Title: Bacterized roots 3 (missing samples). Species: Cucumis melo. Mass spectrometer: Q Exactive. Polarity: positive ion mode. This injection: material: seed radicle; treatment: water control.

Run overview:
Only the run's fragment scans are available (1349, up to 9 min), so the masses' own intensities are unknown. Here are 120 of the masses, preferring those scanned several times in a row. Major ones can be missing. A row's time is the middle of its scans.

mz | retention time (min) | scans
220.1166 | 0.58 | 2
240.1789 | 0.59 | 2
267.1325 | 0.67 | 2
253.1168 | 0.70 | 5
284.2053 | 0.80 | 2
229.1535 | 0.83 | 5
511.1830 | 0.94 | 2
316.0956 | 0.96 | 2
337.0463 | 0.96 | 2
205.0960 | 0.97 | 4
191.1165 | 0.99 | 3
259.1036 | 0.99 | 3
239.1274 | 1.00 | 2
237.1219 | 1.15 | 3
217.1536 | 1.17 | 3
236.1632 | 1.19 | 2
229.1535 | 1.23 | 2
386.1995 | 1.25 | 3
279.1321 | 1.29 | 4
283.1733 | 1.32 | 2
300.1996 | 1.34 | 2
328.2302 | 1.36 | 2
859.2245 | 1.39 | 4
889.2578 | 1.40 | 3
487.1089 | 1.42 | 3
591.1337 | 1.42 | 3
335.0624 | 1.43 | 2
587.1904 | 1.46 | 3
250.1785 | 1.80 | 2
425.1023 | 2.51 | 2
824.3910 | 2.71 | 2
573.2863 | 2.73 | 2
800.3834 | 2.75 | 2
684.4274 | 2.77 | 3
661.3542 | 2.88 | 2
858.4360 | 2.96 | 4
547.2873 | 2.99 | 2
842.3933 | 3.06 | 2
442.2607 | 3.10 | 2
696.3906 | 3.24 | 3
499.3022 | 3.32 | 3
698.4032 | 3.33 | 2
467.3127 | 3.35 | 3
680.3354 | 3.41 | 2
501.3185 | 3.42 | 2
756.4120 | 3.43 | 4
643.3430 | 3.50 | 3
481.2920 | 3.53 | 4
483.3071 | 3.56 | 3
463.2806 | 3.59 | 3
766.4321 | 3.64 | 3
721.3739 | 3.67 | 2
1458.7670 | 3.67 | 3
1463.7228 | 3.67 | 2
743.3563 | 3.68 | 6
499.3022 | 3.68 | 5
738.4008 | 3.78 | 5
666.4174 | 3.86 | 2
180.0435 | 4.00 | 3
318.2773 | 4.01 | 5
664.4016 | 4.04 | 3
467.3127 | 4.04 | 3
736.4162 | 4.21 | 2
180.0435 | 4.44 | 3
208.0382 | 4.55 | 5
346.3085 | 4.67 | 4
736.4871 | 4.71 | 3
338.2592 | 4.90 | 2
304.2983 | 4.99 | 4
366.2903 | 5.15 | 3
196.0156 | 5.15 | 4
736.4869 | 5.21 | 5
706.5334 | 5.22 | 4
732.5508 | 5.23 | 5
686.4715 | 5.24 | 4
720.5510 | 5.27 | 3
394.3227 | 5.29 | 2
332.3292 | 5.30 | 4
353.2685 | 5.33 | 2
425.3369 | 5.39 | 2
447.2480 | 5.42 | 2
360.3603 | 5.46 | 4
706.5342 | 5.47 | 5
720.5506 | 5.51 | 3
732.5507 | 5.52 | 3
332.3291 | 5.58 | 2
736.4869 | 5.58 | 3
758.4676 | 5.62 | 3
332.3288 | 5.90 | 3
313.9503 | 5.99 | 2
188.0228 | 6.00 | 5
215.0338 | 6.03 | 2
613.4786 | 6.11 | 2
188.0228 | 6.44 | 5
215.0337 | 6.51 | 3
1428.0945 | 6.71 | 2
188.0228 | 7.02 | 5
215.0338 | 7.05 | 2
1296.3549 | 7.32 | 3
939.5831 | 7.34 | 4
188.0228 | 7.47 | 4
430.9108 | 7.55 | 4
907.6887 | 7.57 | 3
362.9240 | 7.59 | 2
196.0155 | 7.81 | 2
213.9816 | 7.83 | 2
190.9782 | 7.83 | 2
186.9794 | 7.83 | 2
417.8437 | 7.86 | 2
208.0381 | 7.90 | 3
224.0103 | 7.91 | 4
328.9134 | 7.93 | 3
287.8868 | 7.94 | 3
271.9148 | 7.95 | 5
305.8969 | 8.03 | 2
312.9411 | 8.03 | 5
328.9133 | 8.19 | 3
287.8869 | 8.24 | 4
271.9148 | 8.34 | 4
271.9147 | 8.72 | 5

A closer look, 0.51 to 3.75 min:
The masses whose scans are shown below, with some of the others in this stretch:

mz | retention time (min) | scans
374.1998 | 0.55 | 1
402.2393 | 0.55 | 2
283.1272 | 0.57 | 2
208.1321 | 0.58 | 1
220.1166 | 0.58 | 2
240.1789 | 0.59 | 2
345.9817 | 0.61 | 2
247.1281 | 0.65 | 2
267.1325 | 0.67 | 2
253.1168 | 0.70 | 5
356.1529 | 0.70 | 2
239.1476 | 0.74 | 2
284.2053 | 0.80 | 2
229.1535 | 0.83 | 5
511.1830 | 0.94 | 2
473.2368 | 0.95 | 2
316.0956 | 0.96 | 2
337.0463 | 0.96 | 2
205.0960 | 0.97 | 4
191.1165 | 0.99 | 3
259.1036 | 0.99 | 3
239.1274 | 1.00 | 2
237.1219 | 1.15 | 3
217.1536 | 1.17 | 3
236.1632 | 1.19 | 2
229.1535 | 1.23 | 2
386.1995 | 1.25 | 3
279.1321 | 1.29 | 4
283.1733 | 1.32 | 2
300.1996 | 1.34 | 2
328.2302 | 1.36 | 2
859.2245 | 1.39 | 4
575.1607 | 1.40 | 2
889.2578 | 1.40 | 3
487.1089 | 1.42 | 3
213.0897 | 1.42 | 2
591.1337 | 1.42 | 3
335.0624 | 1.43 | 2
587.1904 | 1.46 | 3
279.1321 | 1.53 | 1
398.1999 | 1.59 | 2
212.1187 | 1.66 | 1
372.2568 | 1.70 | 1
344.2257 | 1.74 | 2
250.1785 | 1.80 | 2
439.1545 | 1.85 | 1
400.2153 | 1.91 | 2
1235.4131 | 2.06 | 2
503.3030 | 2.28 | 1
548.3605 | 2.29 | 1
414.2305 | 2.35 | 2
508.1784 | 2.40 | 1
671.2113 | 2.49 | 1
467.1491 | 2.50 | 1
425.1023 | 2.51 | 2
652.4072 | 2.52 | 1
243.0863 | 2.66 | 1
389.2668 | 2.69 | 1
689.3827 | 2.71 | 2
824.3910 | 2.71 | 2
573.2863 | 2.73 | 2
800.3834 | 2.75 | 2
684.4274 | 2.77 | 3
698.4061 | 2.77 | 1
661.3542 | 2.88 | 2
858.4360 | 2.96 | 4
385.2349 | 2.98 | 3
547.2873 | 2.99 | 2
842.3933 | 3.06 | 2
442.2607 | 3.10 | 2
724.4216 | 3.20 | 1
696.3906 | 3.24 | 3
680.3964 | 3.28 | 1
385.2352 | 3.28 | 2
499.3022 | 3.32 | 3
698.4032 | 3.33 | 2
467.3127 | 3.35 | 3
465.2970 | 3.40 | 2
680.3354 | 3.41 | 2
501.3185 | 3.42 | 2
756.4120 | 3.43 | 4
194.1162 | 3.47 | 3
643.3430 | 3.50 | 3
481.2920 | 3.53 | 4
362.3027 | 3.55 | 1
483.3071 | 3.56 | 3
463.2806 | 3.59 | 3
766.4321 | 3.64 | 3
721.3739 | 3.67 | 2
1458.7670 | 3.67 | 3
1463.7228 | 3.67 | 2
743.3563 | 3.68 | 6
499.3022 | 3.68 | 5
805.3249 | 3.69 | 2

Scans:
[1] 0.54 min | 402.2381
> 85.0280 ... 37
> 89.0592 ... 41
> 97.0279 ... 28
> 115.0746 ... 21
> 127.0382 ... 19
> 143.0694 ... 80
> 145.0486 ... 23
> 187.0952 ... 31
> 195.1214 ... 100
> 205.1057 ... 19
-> Fragments with one fitting formula: 143.0694 C7H11O3+, 127.0382 C6H7O3+, 115.0746 C6H11O2+, 97.0279 C5H5O2+, 89.0592 C4H9O2+, 85.0280 C4H5O2+. Possible markers: 89.0592 (polyethylene glycol unit). Formula candidates: C20H37NO5P+ 0.22. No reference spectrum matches.

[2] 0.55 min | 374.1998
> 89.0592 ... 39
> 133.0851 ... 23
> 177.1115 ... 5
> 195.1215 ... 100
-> Tentatively OCCOCCOCCOCCOC1OC(CO)C(O)C(O)C1O or a related isomer (C14H28O10, [M+NH4]+). (p = 0.69). Likely class: Organooxygen compounds.
Annotated peaks: 89.0592 C4H9O2+; 133.0851 C6H13O3+; 177.1115 C8H17O4+; 195.1215 C8H19O5+

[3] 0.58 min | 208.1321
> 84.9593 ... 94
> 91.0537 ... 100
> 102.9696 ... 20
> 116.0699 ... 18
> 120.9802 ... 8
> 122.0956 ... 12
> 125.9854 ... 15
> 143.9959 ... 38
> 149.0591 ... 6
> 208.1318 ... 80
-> Ion formula C12H18NO2+; adduct and structure open.

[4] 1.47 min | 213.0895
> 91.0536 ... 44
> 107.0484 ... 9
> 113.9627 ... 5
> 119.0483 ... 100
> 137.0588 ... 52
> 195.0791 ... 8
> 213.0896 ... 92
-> Ion formula C14H13O2+; adduct and structure open. (p = 1.00).
Annotated peaks: 91.0536 C7H7+; 107.0484 C7H7O+; 119.0483 C8H7O+; 137.0588 C8H9O2+; 195.0791 C14H11O+; 213.0896 precursor

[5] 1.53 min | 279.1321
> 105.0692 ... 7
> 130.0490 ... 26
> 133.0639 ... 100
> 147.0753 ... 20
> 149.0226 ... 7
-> Ion C14H19N2O4+, likely [M+H]+ of C14H18N2O4; structure open. (p = 0.96). Likely class: Carboxylic acids and derivatives.
Annotated peaks: 105.0692 C8H9+; 130.0490 C5H8NO3+; 133.0639 C9H9O+; 147.0753 C5H11N2O3+; 149.0226 C8H5O3+
Possible structures for C14H18N2O4 [M+H]+ (probability): NC(=O)CCC(NCC=Cc1ccc(O)cc1)C(=O)O (in silico) 0.08; NC(CCC(=O)NC1CCOc2ccccc21)C(=O)O (in silico) 0.05; something else 0.87

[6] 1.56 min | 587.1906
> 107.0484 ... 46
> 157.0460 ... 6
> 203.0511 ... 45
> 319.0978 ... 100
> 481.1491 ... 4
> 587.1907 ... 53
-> Ion C24H36NaO15+, likely [M+Na]+ of C24H36O15; structure open. (p = 0.97). Likely class: Fatty Acyls.
Annotated peaks: 107.0484 C7H7O+; 157.0460 C5H10NaO4+; 203.0511 C6H12NaO6+; 319.0978 C11H20NaO9+; 481.1491 C17H30NaO14+; 587.1907 precursor
Possible structures for C24H36O15 [M+Na]+ (probability): CC(C)(OC1OC(CO)C(O)C(O)C1O)C(O)C(=O)OCc1ccc(OC2OC(CO)C(O)C(O)C2O)cc1 0.45; CC(C)(O)C(OC1OC(CO)C(O)C(O)C1O)C(=O)OCc1ccc(OC2OC(CO)C(O)C(O)C2O)cc1 (in silico) 0.03; something else 0.52

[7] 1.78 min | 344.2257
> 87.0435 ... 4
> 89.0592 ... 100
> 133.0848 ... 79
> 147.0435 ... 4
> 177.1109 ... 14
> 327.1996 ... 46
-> Best structure, with high confidence: heptaethylene glycol, OCCOCCOCCOCCOCCOCCOCCO (C14H30O8, [M+NH4]+). (p = 0.95). Likely class: Organooxygen compounds.
Annotated peaks: 87.0435 C4H7O2+; 89.0592 C4H9O2+ from *CCOCCO; 133.0848 C6H13O3+ from *CCOCCOCCO; 147.0435 C9H7O2+; 177.1109 C8H17O4+ from *CCOCCOCCOCCO; 327.1996 C14H31O8+
Possible structures for C14H30O8 [M+NH4]+ (probability): heptaethylene glycol, OCCOCCOCCOCCOCCOCCOCCO 0.95; something else 0.05

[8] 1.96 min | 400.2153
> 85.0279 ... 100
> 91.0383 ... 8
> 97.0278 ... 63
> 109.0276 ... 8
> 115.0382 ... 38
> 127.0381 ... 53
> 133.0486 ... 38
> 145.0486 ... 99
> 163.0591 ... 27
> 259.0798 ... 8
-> Ion C16H34NO10+, likely [M+NH4]+ of C16H30O10; structure open. (p = 1.00). Likely class: Fatty Acyls.
Annotated peaks: 85.0279 C4H5O2+; 91.0383 C3H7O3+; 97.0278 C5H5O2+; 109.0276 C6H5O2+; 115.0382 C5H7O3+; 127.0381 C6H7O3+; 133.0486 C5H9O4+; 145.0486 C6H9O4+; 163.0591 C6H11O5+
Possible structures for C16H30O10 [M+NH4]+ (probability): CC(C)CCOC1OC(COC2OCC(O)C(O)C2O)C(O)C(O)C1O 0.13; CCCCCOC1OC(COC2OCC(O)C(O)C2O)C(O)C(O)C1O (in silico) 0.07; something else 0.80

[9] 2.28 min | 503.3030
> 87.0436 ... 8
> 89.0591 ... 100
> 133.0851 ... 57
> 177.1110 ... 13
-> [M+H]+ of undecaethylene glycol (C22H46O12); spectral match. C(COCCOCCOCCO)OCCOCCOCCOCCOCCOCCOCCO. (Organooxygen compounds).
Annotated peaks: 87.0436 C4H7O2+; 89.0591 C4H9O2+ from *CCOCCO; 133.0851 C6H13O3+ from *CCOCCOCCO; 177.1110 C8H17O4+ from *CCOCCOCCOCCO

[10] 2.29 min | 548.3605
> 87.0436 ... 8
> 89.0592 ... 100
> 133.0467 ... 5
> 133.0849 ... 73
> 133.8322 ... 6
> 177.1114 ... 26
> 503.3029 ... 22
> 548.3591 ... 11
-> Ion C24H54NO12+, likely [M+NH4]+ of C24H50O12; structure open. (p = 0.93). Likely class: Organooxygen compounds.
Annotated peaks: 87.0436 C4H7O2+; 89.0592 C4H9O2+; 133.0849 C6H13O3+; 177.1114 C8H17O4+; 503.3029 C22H47O12+; 548.3591 precursor
Possible structures for C24H50O12 [M+NH4]+ (probability): CCOCCOCCOCCOCCOCCOCCOCCOCCOCCOCCOCCO (in silico) 0.13; something else 0.87

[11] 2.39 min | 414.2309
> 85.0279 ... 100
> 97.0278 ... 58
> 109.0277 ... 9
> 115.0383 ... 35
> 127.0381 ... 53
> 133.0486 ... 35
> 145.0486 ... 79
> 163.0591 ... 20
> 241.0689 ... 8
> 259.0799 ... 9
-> Ion C17H36NO10+, likely [M+NH4]+ of C17H32O10; structure open. (p = 1.00). Likely class: Fatty Acyls.
Annotated peaks: 85.0279 C4H5O2+; 97.0278 C5H5O2+; 109.0277 C6H5O2+; 115.0383 C5H7O3+; 127.0381 C6H7O3+; 133.0486 C5H9O4+; 145.0486 C6H9O4+; 163.0591 C6H11O5+
Possible structures for C17H32O10 [M+NH4]+ (probability): hexyl 6-O-pentopyranosylhexopyranoside, CCCCCCOC1OC(COC2OCC(O)C(O)C2O)C(O)C(O)C1O 0.42; 1-Hexanol arabinosylglucoside, CCCCCCOC1OC(COC2OC(CO)C(O)C2O)C(O)C(O)C1O 0.09; something else 0.49

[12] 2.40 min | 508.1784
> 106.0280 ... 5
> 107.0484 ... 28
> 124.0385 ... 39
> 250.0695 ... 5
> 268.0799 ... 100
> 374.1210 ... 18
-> Best ion formula, uncertain: C24H30NO11+. (p = 0.85). Likely class: Organooxygen compounds.
Annotated peaks: 106.0280 C6H4NO+; 107.0484 C7H7O+; 124.0385 C6H6NO2+; 250.0695 C12H12NO5+; 268.0799 C12H14NO6+; 374.1210 C19H20NO7+

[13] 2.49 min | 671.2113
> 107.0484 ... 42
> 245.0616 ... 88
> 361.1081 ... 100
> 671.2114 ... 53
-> Ion C28H40NaO17+, likely [M+Na]+ of C28H40O17; structure open. (p = 0.99).
Annotated peaks: 107.0484 C7H7O+; 245.0616 C8H14NaO7+; 361.1081 C13H22NaO10+; 671.2114 precursor

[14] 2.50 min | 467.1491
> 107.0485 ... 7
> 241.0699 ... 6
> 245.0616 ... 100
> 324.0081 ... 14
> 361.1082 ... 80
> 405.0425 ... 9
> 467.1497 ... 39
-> Ion C20H28NaO11+, likely [M+Na]+ of C20H28O11; structure open. (p = 0.93).
Annotated peaks: 107.0485 C7H7O+; 241.0699 C11H13O6+; 245.0616 C8H14NaO7+; 324.0081 C11H9NaO10+•; 361.1082 C13H22NaO10+; 467.1497 precursor

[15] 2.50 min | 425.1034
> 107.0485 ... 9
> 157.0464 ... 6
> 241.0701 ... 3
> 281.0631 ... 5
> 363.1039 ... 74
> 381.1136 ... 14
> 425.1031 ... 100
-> C17H22NaO11+ fits the precursor's mass; [M+Na]+ of C17H22O11. Structure not assigned.
Annotated peaks: 107.0485 C7H7O+; 157.0464 C5H10NaO4+; 241.0701 C11H13O6+; 281.0631 C13H13O7+; 363.1039 C16H20NaO8+; 381.1136 C16H22NaO9+; 425.1031 precursor

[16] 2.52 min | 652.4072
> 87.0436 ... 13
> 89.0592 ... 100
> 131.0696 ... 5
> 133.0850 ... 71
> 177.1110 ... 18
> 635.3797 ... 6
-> Formula C28H58O15, ion [M+NH4]+. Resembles HO-PEG14-OH (OCCOCCOCCOCCOCCOCCOCCOCCOCCOCCOCCOCCOCCOCCO) but not peak for peak; possibly an isomer.
Annotated peaks: 87.0436 C4H7O2+; 89.0592 C4H9O2+; 131.0696 C6H11O3+; 133.0850 C6H13O3+; 177.1110 C8H17O4+

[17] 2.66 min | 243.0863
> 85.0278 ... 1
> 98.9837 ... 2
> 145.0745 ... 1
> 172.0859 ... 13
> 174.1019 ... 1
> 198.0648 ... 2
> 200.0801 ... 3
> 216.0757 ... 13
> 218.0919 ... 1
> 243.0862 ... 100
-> Best structure, with high confidence: lumichrome, Cc1cc2nc3[nH]c(=O)[nH]c(=O)c3nc2cc1C (C12H10N4O2, [M+H]+). (p = 0.94). Likely class: Pteridines and derivatives.
Annotated peaks: 85.0278 C4H5O2+; 145.0745 C9H9N2+; 172.0859 C10H10N3+; 198.0648 C11H8N3O+; 200.0801 C11H10N3O+; 216.0757 C11H10N3O2+; 243.0862 precursor
Possible structures for C12H10N4O2 [M+H]+ (probability): lumichrome, Cc1cc2nc3[nH]c(=O)[nH]c(=O)c3nc2cc1C 0.94; something else 0.06

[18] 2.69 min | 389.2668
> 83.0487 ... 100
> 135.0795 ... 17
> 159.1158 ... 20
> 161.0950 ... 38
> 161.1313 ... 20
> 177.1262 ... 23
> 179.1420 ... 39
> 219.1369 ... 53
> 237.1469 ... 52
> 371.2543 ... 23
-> Ion formula C24H37O4+; adduct and structure open. (p = 0.99).
Annotated peaks: 83.0487 C5H7O+; 135.0795 C9H11O+; 159.1158 C12H15+; 161.0950 C11H13O+; 161.1313 C12H17+; 177.1262 C12H17O+; 179.1420 C12H19O+; 219.1369 C14H19O2+; 237.1469 C14H21O3+; 371.2543 C24H35O3+

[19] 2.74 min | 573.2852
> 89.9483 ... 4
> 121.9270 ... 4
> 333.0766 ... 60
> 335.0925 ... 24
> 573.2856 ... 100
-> Ion formula C26H46NaO12+; adduct and structure open. (p = 0.91).
Annotated peaks: 333.0766 C11H18NaO10+; 335.0925 C11H20NaO10+; 573.2856 precursor

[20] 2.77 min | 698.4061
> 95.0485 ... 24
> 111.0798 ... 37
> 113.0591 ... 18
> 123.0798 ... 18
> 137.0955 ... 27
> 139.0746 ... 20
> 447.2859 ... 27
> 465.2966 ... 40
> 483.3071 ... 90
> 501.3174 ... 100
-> Tentatively CC(C)(O)C=CC(=O)C(C)(O)C1C(O)CC2(C)C3CC=C4C(CC(OC5OC(CO)C(O)C(O)C5O)C(O)C4(C)C)C3(C)C(=O)CC12C or a related isomer (C36H56O12, [M+NH4]+). (p = 0.51). Likely class: Steroids and steroid derivatives.
Annotated peaks: 95.0485 C6H7O+; 111.0798 C7H11O+; 113.0591 C6H9O2+; 123.0798 C8H11O+; 137.0955 C9H13O+; 139.0746 C8H11O2+; 501.3174 C30H45O6+

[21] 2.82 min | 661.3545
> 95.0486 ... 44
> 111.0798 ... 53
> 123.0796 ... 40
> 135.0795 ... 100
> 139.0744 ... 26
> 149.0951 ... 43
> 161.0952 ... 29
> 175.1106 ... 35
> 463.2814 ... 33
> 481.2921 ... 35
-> Ion C36H53O11+, likely [M+H]+ of C36H52O11; structure open. (p = 0.70). Likely class: Steroids and steroid derivatives.
Annotated peaks: 95.0486 C6H7O+; 111.0798 C7H11O+; 123.0796 C8H11O+; 135.0795 C9H11O+; 139.0744 C8H11O2+; 149.0951 C10H13O+; 161.0952 C11H13O+; 175.1106 C12H15O+; 463.2814 C30H39O4+; 481.2921 C30H41O5+

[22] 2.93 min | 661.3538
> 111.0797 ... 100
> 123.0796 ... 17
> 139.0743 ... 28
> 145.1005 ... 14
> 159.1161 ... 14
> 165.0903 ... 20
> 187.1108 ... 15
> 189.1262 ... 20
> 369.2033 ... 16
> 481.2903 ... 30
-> Ion formula C36H53O11+; adduct and structure open. (p = 1.00). Likely class: Steroids and steroid derivatives.
Annotated peaks: 111.0797 C7H11O+; 123.0796 C8H11O+; 139.0743 C8H11O2+; 145.1005 C11H13+; 159.1161 C12H15+; 165.0903 C10H13O2+; 187.1108 C13H15O+; 189.1262 C13H17O+; 369.2033 C23H29O4+; 481.2903 C30H41O5+

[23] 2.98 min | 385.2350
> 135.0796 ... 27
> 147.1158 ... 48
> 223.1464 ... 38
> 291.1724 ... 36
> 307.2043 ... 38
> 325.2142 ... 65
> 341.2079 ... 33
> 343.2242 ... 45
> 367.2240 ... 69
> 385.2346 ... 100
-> Ion formula C24H33O4+; adduct and structure open. (p = 1.00). Likely class: Steroids and steroid derivatives.
Annotated peaks: 135.0796 C9H11O+; 147.1158 C11H15+; 223.1464 C17H19+; 291.1724 C21H23O+; 307.2043 C22H27O+; 325.2142 C22H29O2+; 341.2079 C22H29O3+; 343.2242 C22H31O3+; 367.2240 C24H31O3+; 385.2346 precursor

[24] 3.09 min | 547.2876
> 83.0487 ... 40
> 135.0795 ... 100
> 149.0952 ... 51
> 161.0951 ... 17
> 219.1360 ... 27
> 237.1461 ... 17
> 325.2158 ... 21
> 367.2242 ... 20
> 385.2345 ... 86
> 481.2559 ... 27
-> Ion formula C30H43O9+; adduct and structure open. (p = 0.97). Likely class: Steroids and steroid derivatives.
Annotated peaks: 83.0487 C5H7O+; 135.0795 C9H11O+; 149.0952 C10H13O+; 161.0951 C11H13O+; 219.1360 C14H19O2+; 237.1461 C14H21O3+; 367.2242 C24H31O3+; 385.2345 C24H33O4+; 481.2559 C29H37O6+

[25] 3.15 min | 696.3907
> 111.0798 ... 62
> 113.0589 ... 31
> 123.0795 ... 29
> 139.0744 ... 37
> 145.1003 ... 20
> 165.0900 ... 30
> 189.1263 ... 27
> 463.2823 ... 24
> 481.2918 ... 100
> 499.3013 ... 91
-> C36H54O12, [M+NH4]+: arvenin III or an isomer (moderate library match). C1(O)C(O)C(CO)OC(OC2CC3C(=CCC4C3(C)C(=O)CC3(C)C(C(C)(O)C(=O)C=CC(C)(C)O)C(O)CC43C)C(C)(C)C2=O)C1O. Class: Lipids and lipid-like molecules > Steroids and steroid derivatives.
Annotated peaks: 111.0798 C7H11O+; 113.0589 C6H9O2+; 123.0795 C8H11O+; 139.0744 C8H11O2+; 145.1003 C11H13+; 189.1263 C13H17O+; 499.3013 C30H43O6+

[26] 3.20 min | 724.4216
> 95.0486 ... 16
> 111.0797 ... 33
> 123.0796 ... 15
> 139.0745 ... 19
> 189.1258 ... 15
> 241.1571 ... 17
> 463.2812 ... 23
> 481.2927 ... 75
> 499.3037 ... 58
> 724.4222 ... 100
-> Best ion formula, uncertain: C38H62NO12+. (p = 0.53).
Annotated peaks: 95.0486 C6H7O+; 111.0797 C7H11O+; 123.0796 C8H11O+; 139.0745 C8H11O2+; 189.1258 C13H17O+; 241.1571 C17H21O+; 499.3037 C30H43O6+; 724.4222 precursor

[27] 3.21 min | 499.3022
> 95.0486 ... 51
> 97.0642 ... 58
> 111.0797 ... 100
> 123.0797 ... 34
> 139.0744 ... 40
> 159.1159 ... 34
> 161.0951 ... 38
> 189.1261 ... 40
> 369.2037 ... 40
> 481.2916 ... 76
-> Ion formula C30H43O6+; adduct and structure open. (p = 1.00). Likely class: Steroids and steroid derivatives.
Annotated peaks: 95.0486 C6H7O+; 97.0642 C6H9O+; 111.0797 C7H11O+; 123.0797 C8H11O+; 139.0744 C8H11O2+; 159.1159 C12H15+; 161.0951 C11H13O+; 189.1261 C13H17O+; 369.2037 C23H29O4+; 481.2916 C30H41O5+

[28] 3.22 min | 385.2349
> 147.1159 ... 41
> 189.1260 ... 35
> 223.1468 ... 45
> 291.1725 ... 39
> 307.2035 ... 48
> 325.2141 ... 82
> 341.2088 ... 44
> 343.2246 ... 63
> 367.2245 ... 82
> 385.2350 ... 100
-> Ion formula C24H33O4+; adduct and structure open. (p = 1.00). Likely class: Steroids and steroid derivatives. May be an in-source fragment.
Annotated peaks: 147.1159 C11H15+; 189.1260 C13H17O+; 223.1468 C17H19+; 291.1725 C21H23O+; 307.2035 C22H27O+; 325.2141 C22H29O2+; 341.2088 C22H29O3+; 343.2246 C22H31O3+; 367.2245 C24H31O3+; 385.2350 precursor

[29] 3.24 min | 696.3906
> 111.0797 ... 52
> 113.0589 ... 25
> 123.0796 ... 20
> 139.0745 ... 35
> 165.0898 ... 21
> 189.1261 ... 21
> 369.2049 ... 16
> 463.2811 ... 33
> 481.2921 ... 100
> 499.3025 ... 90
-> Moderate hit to arvenin III, CC12C(=O)CC3(C)C(C(C)(O)C(=O)C=CC(C)(C)O)C(O)CC3(C)C1CC=C1C2CC(OC2OC(CO)C(O)C(O)C2O)C(=O)C1(C)C; C36H54O12 as [M+NH4]+. The formula is firmer than the structure. Class: Lipids and lipid-like molecules / Steroids and steroid derivatives.
Annotated peaks: 111.0797 C7H11O+; 113.0589 C6H9O2+; 123.0796 C8H11O+; 139.0745 C8H11O2+; 189.1261 C13H17O+; 369.2049 C23H29O4+; 499.3025 C30H43O6+

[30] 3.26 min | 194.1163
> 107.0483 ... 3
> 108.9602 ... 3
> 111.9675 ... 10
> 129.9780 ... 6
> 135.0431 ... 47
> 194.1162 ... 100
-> Ion formula C11H16NO2+; adduct and structure open. (p = 1.00).
Annotated peaks: 107.0483 C7H7O+; 135.0431 C8H7O2+; 194.1162 precursor
Possible structures for C11H16NO2 [M]+ (probability): (4-carboxyphenyl)methyl-trimethylazanium, C[N+](C)(C)Cc1ccc(C(=O)O)cc1 0.37; something else 0.63

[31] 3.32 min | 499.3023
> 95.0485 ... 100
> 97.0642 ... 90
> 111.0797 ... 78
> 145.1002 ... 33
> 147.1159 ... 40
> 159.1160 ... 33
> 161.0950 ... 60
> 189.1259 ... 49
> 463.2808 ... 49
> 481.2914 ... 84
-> Ion formula C30H43O6+; adduct and structure open. (p = 1.00). Likely class: Steroids and steroid derivatives.
Annotated peaks: 95.0485 C6H7O+; 97.0642 C6H9O+; 111.0797 C7H11O+; 145.1002 C11H13+; 147.1159 C11H15+; 159.1160 C12H15+; 161.0950 C11H13O+; 189.1259 C13H17O+; 463.2808 C30H39O4+; 481.2914 C30H41O5+

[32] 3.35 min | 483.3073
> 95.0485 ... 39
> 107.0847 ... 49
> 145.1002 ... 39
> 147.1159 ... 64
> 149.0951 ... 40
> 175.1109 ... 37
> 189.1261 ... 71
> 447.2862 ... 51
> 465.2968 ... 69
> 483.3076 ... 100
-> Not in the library, but it fragments like Cucurbitacin D (CC(C)(O)C=CC(=O)C(C)(O)C1C(O)CC2(C)C3CC=C4C(CC(O)C(=O)C4(C)C)C3(C)C(=O)CC12C) offset by -34.0055 = -H2O2. Likely C30H42O5, observed as [M+H]+. Treat the relationship as a lead only.
Annotated peaks: 95.0485 C6H7O+; 107.0847 C8H11+; 145.1002 C11H13+; 147.1159 C11H15+; 149.0951 C10H13O+; 175.1109 C12H15O+; 189.1261 C13H17O+; 447.2862 C30H39O3+; 465.2968 C30H41O4+; 483.3076 precursor

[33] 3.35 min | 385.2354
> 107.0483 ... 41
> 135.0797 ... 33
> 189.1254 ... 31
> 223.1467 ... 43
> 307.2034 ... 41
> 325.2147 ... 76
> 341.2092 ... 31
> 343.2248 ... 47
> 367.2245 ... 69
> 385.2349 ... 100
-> Ion formula C24H33O4+; adduct and structure open. (p = 1.00). Likely class: Steroids and steroid derivatives.
Annotated peaks: 107.0483 C7H7O+; 135.0797 C9H11O+; 189.1254 C13H17O+; 223.1467 C17H19+; 307.2034 C22H27O+; 325.2147 C22H29O2+; 341.2092 C22H29O3+; 343.2248 C22H31O3+; 367.2245 C24H31O3+; 385.2349 precursor

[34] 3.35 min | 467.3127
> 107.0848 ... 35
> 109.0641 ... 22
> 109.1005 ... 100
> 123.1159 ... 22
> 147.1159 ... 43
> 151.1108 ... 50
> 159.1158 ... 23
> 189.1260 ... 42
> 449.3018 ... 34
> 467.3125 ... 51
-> Ion formula C30H43O4+; adduct and structure open. (p = 0.97).
Annotated peaks: 107.0848 C8H11+; 109.0641 C7H9O+; 109.1005 C8H13+; 123.1159 C9H15+; 147.1159 C11H15+; 151.1108 C10H15O+; 159.1158 C12H15+; 189.1260 C13H17O+; 449.3018 C30H41O3+; 467.3125 precursor

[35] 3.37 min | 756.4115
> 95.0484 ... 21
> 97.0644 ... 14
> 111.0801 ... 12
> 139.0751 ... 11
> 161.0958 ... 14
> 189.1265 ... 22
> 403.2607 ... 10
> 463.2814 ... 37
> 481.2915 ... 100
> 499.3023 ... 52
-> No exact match. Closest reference: Cucurbitacin B 2-O-beta-D-glucoside, CC(=O)OC(C)(C)C=CC(=O)C(C)(O)C1C(O)CC2(C)C3CC=C4C(CC(OC5OC(CO)C(O)C(O)C5O)C(=O)C4(C)C)C3(C)C(=O)CC12C ([M+NH4]+ 738.4059), shifted by +18.0106 (+H2O). Ion formula C38H62NO14+. The formula is firmer than the structure.
Annotated peaks: 95.0484 C6H7O+; 97.0644 C6H9O+; 111.0801 C7H11O+; 139.0751 C8H11O2+; 161.0958 C11H13O+; 189.1265 C13H17O+; 499.3023 C30H43O6+

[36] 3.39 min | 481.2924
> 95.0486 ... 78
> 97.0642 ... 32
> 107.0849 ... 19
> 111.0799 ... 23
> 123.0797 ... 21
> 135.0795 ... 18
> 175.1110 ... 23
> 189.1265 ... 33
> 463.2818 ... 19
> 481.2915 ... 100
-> Ion formula C30H41O5+; adduct and structure open. (p = 1.00). Likely class: Steroids and steroid derivatives.
Annotated peaks: 95.0486 C6H7O+; 97.0642 C6H9O+; 107.0849 C8H11+; 111.0799 C7H11O+; 123.0797 C8H11O+; 135.0795 C9H11O+; 175.1110 C12H15O+; 189.1265 C13H17O+; 463.2818 C30H39O4+; 481.2915 precursor

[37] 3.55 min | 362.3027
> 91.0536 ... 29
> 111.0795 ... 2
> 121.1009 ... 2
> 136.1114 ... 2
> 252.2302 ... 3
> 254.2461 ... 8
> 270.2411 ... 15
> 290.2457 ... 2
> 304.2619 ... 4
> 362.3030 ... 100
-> Ion C23H40NO2+, likely [M]+ of C23H40NO2; structure open. (p = 0.84). Likely class: Benzene and substituted derivatives.
Annotated peaks: 91.0536 C7H7+; 111.0795 C7H11O+; 121.1009 C9H13+; 136.1114 C9H14N+; 252.2302 C16H30NO+; 254.2461 C16H32NO+; 270.2411 C16H32NO2+; 290.2457 C19H32NO+; 304.2619 C20H34NO+; 362.3030 precursor

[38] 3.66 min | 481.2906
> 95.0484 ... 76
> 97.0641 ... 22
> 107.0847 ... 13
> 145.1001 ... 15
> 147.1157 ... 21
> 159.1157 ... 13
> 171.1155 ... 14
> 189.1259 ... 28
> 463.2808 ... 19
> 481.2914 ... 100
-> Best ion formula, uncertain: C30H41O5+. A better scan would help confirm this. (p = 0.68).
Annotated peaks: 95.0484 C6H7O+; 97.0641 C6H9O+; 107.0847 C8H11+; 145.1001 C11H13+; 147.1157 C11H15+; 159.1157 C12H15+; 171.1155 C13H15+; 189.1259 C13H17O+; 463.2808 C30H39O4+; 481.2914 precursor

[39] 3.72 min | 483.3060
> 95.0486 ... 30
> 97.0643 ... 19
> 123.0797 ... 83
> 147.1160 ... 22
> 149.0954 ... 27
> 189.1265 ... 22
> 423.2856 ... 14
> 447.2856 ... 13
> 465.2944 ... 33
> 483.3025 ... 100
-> Mass differences fit H2O to 465.2944, 2 H2O to 447.2856, C2H4O2 to 423.2856. Formula candidates: C23H48O8P+ 0.76; C28H44NaO5+ 0.14. If right, neutral C23H47O8P, [M+H]+. Assuming C23H48O8P+: assigned ions: 465.2944 C23H46O7P+, 447.2856 C23H44O6P+, 423.2856 C21H44O6P+, 189.1265 C13H17O+, 149.0954 C10H13O+, 147.1160 C11H15+, 123.0797 C8H11O+, 97.0643 C6H9O+, 95.0486 C6H7O+. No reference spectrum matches.

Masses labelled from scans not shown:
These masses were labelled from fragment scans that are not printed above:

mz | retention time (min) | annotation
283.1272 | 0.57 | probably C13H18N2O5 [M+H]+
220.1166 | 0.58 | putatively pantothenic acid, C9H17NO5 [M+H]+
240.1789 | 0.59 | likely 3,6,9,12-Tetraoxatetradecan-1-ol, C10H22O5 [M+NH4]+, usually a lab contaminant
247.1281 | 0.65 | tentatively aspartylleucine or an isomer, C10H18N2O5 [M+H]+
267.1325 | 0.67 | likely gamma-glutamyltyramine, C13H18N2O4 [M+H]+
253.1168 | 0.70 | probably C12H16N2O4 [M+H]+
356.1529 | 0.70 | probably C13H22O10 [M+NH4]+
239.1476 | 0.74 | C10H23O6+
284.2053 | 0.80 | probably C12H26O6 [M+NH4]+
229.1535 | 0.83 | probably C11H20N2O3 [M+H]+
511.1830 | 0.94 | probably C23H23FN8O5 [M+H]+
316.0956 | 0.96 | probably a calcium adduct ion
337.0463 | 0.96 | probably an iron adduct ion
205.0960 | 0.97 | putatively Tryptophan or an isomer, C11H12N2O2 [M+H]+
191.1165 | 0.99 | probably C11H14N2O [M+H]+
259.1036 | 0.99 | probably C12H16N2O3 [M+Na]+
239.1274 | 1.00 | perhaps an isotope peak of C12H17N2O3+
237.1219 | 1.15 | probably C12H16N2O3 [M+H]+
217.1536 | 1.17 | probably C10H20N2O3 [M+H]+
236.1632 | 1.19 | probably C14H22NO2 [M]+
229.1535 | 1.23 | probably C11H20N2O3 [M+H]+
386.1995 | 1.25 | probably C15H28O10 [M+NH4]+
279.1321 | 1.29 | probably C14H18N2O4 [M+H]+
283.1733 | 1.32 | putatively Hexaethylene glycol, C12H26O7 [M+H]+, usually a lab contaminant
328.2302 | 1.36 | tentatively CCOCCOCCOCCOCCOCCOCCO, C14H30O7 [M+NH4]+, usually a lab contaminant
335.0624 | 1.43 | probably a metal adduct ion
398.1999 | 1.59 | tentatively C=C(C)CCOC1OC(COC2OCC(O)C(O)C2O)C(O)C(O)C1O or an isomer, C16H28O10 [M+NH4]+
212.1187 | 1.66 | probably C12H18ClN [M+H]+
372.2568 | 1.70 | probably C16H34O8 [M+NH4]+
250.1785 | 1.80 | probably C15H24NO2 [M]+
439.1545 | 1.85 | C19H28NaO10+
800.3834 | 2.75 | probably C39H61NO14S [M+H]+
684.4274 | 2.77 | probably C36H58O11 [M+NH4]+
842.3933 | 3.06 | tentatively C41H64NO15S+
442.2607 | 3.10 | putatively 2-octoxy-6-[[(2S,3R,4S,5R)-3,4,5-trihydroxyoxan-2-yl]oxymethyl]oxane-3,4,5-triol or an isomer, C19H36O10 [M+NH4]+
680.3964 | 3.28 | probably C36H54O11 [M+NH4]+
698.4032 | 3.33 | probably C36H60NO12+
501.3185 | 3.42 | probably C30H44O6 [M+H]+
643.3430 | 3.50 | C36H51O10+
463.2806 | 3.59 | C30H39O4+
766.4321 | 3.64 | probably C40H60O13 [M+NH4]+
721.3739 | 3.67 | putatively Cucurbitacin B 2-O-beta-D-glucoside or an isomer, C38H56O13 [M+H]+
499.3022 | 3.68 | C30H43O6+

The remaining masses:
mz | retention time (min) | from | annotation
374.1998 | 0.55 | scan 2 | tentatively OCCOCCOCCOCCOC1OC(CO)C(O)C(O)C1O or an isomer, C14H28O10 [M+NH4]+, usually a lab contaminant
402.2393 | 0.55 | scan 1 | no label
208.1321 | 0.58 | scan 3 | probably C12H18NO2+
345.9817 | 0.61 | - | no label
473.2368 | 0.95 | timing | probably [2M+H]+ of the molecule that gives 259.1036 (C12H16N2O3)
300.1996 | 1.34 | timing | probably [M+NH4]+ of the molecule that gives 283.1733 (putatively Hexaethylene glycol), usually a lab contaminant
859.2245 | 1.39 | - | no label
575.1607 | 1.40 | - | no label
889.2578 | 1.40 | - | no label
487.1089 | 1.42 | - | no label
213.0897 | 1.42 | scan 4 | C14H13O2+
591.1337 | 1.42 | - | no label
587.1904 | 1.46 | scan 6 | probably C24H36O15 [M+Na]+
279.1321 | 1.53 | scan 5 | probably C14H18N2O4 [M+H]+
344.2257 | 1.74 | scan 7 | heptaethylene glycol, C14H30O8 [M+NH4]+, usually a lab contaminant
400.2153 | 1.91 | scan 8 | probably C16H30O10 [M+NH4]+
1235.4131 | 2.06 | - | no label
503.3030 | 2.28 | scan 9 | putatively undecaethylene glycol, C22H46O12 [M+H]+, usually a lab contaminant
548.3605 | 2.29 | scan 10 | probably C24H50O12 [M+NH4]+
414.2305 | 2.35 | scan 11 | probably C17H32O10 [M+NH4]+
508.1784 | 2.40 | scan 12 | tentatively C24H30NO11+
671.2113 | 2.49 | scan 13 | probably C28H40O17 [M+Na]+
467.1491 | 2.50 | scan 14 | probably C20H28O11 [M+Na]+
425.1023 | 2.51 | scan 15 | probably C17H22O11 [M+Na]+
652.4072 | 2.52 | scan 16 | tentatively HO-PEG14-OH or an isomer, C28H58O15 [M+NH4]+, usually a lab contaminant
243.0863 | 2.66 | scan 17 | lumichrome, C12H10N4O2 [M+H]+
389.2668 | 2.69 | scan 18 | C24H37O4+
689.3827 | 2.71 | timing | probably [M+Na]+ of the molecule that gives 684.4274 (C36H58O11)
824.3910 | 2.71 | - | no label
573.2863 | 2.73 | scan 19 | C26H46NaO12+
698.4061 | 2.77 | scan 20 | tentatively CC(C)(O)C=CC(=O)C(C)(O)C1C(O)CC2(C)C3CC=C4C(CC(OC5OC(CO)C(O)C(O)C5O)C(O)C4(C)C)C3(C)C(=O)CC12C or an isomer, C36H56O12 [M+NH4]+
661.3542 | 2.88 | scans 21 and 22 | probably C36H52O11 [M+H]+
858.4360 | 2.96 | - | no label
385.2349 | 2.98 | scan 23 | C24H33O4+
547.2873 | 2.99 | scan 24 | C30H43O9+
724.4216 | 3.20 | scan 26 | tentatively C38H62NO12+
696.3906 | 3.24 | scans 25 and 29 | tentatively arvenin III or an isomer, C36H54O12 [M+NH4]+
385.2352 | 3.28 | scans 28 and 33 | C24H33O4+
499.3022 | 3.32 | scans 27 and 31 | C30H43O6+
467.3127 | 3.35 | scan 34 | C30H43O4+
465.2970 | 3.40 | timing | probably [M+H-2H2O]+ of the molecule that gives 501.3185 (C30H44O6)
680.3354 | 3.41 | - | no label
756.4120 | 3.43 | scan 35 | C38H62NO14+
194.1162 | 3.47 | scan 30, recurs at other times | C11H16NO2+ (perhaps background, or a peak's tail)
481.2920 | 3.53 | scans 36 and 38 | C30H41O5+
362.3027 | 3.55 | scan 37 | probably C23H40NO2 [M]+
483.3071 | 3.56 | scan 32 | probably C30H42O5 [M+H]+
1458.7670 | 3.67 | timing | probably [2M+NH4]+ of the molecule that gives 721.3739 (putatively Cucurbitacin B 2-O-beta-D-glucoside or an isomer)
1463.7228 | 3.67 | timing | probably [2M+Na]+ of the molecule that gives 721.3739 (putatively Cucurbitacin B 2-O-beta-D-glucoside or an isomer)
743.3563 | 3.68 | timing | probably [M+Na]+ of the molecule that gives 721.3739 (putatively Cucurbitacin B 2-O-beta-D-glucoside or an isomer)
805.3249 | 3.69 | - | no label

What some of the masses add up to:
- At 0.99 min, 2 masses probably come from one molecule, C12H16N2O3: 259.1036 [M+Na]+ and 473.2368 [2M+H]+.
- At 1.32 min, 2 masses probably come from one molecule, putatively Hexaethylene glycol (C12H26O7), usually a lab contaminant: 283.1733 [M+H]+ and 300.1996 [M+NH4]+.
- At 2.77 min, 2 masses probably come from one molecule, C36H58O11: 684.4274 [M+NH4]+ and 689.3827 [M+Na]+.
- At 3.42 min, 2 masses probably come from one molecule, C30H44O6: 501.3185 [M+H]+ and 465.2970 [M+H-2H2O]+.
- At 3.67 min, 4 masses probably come from one molecule, putatively Cucurbitacin B 2-O-beta-D-glucoside or an isomer (C38H56O13): 721.3739 [M+H]+, 743.3563 [M+Na]+, 1463.7228 [2M+Na]+ and 1458.7670 [2M+NH4]+.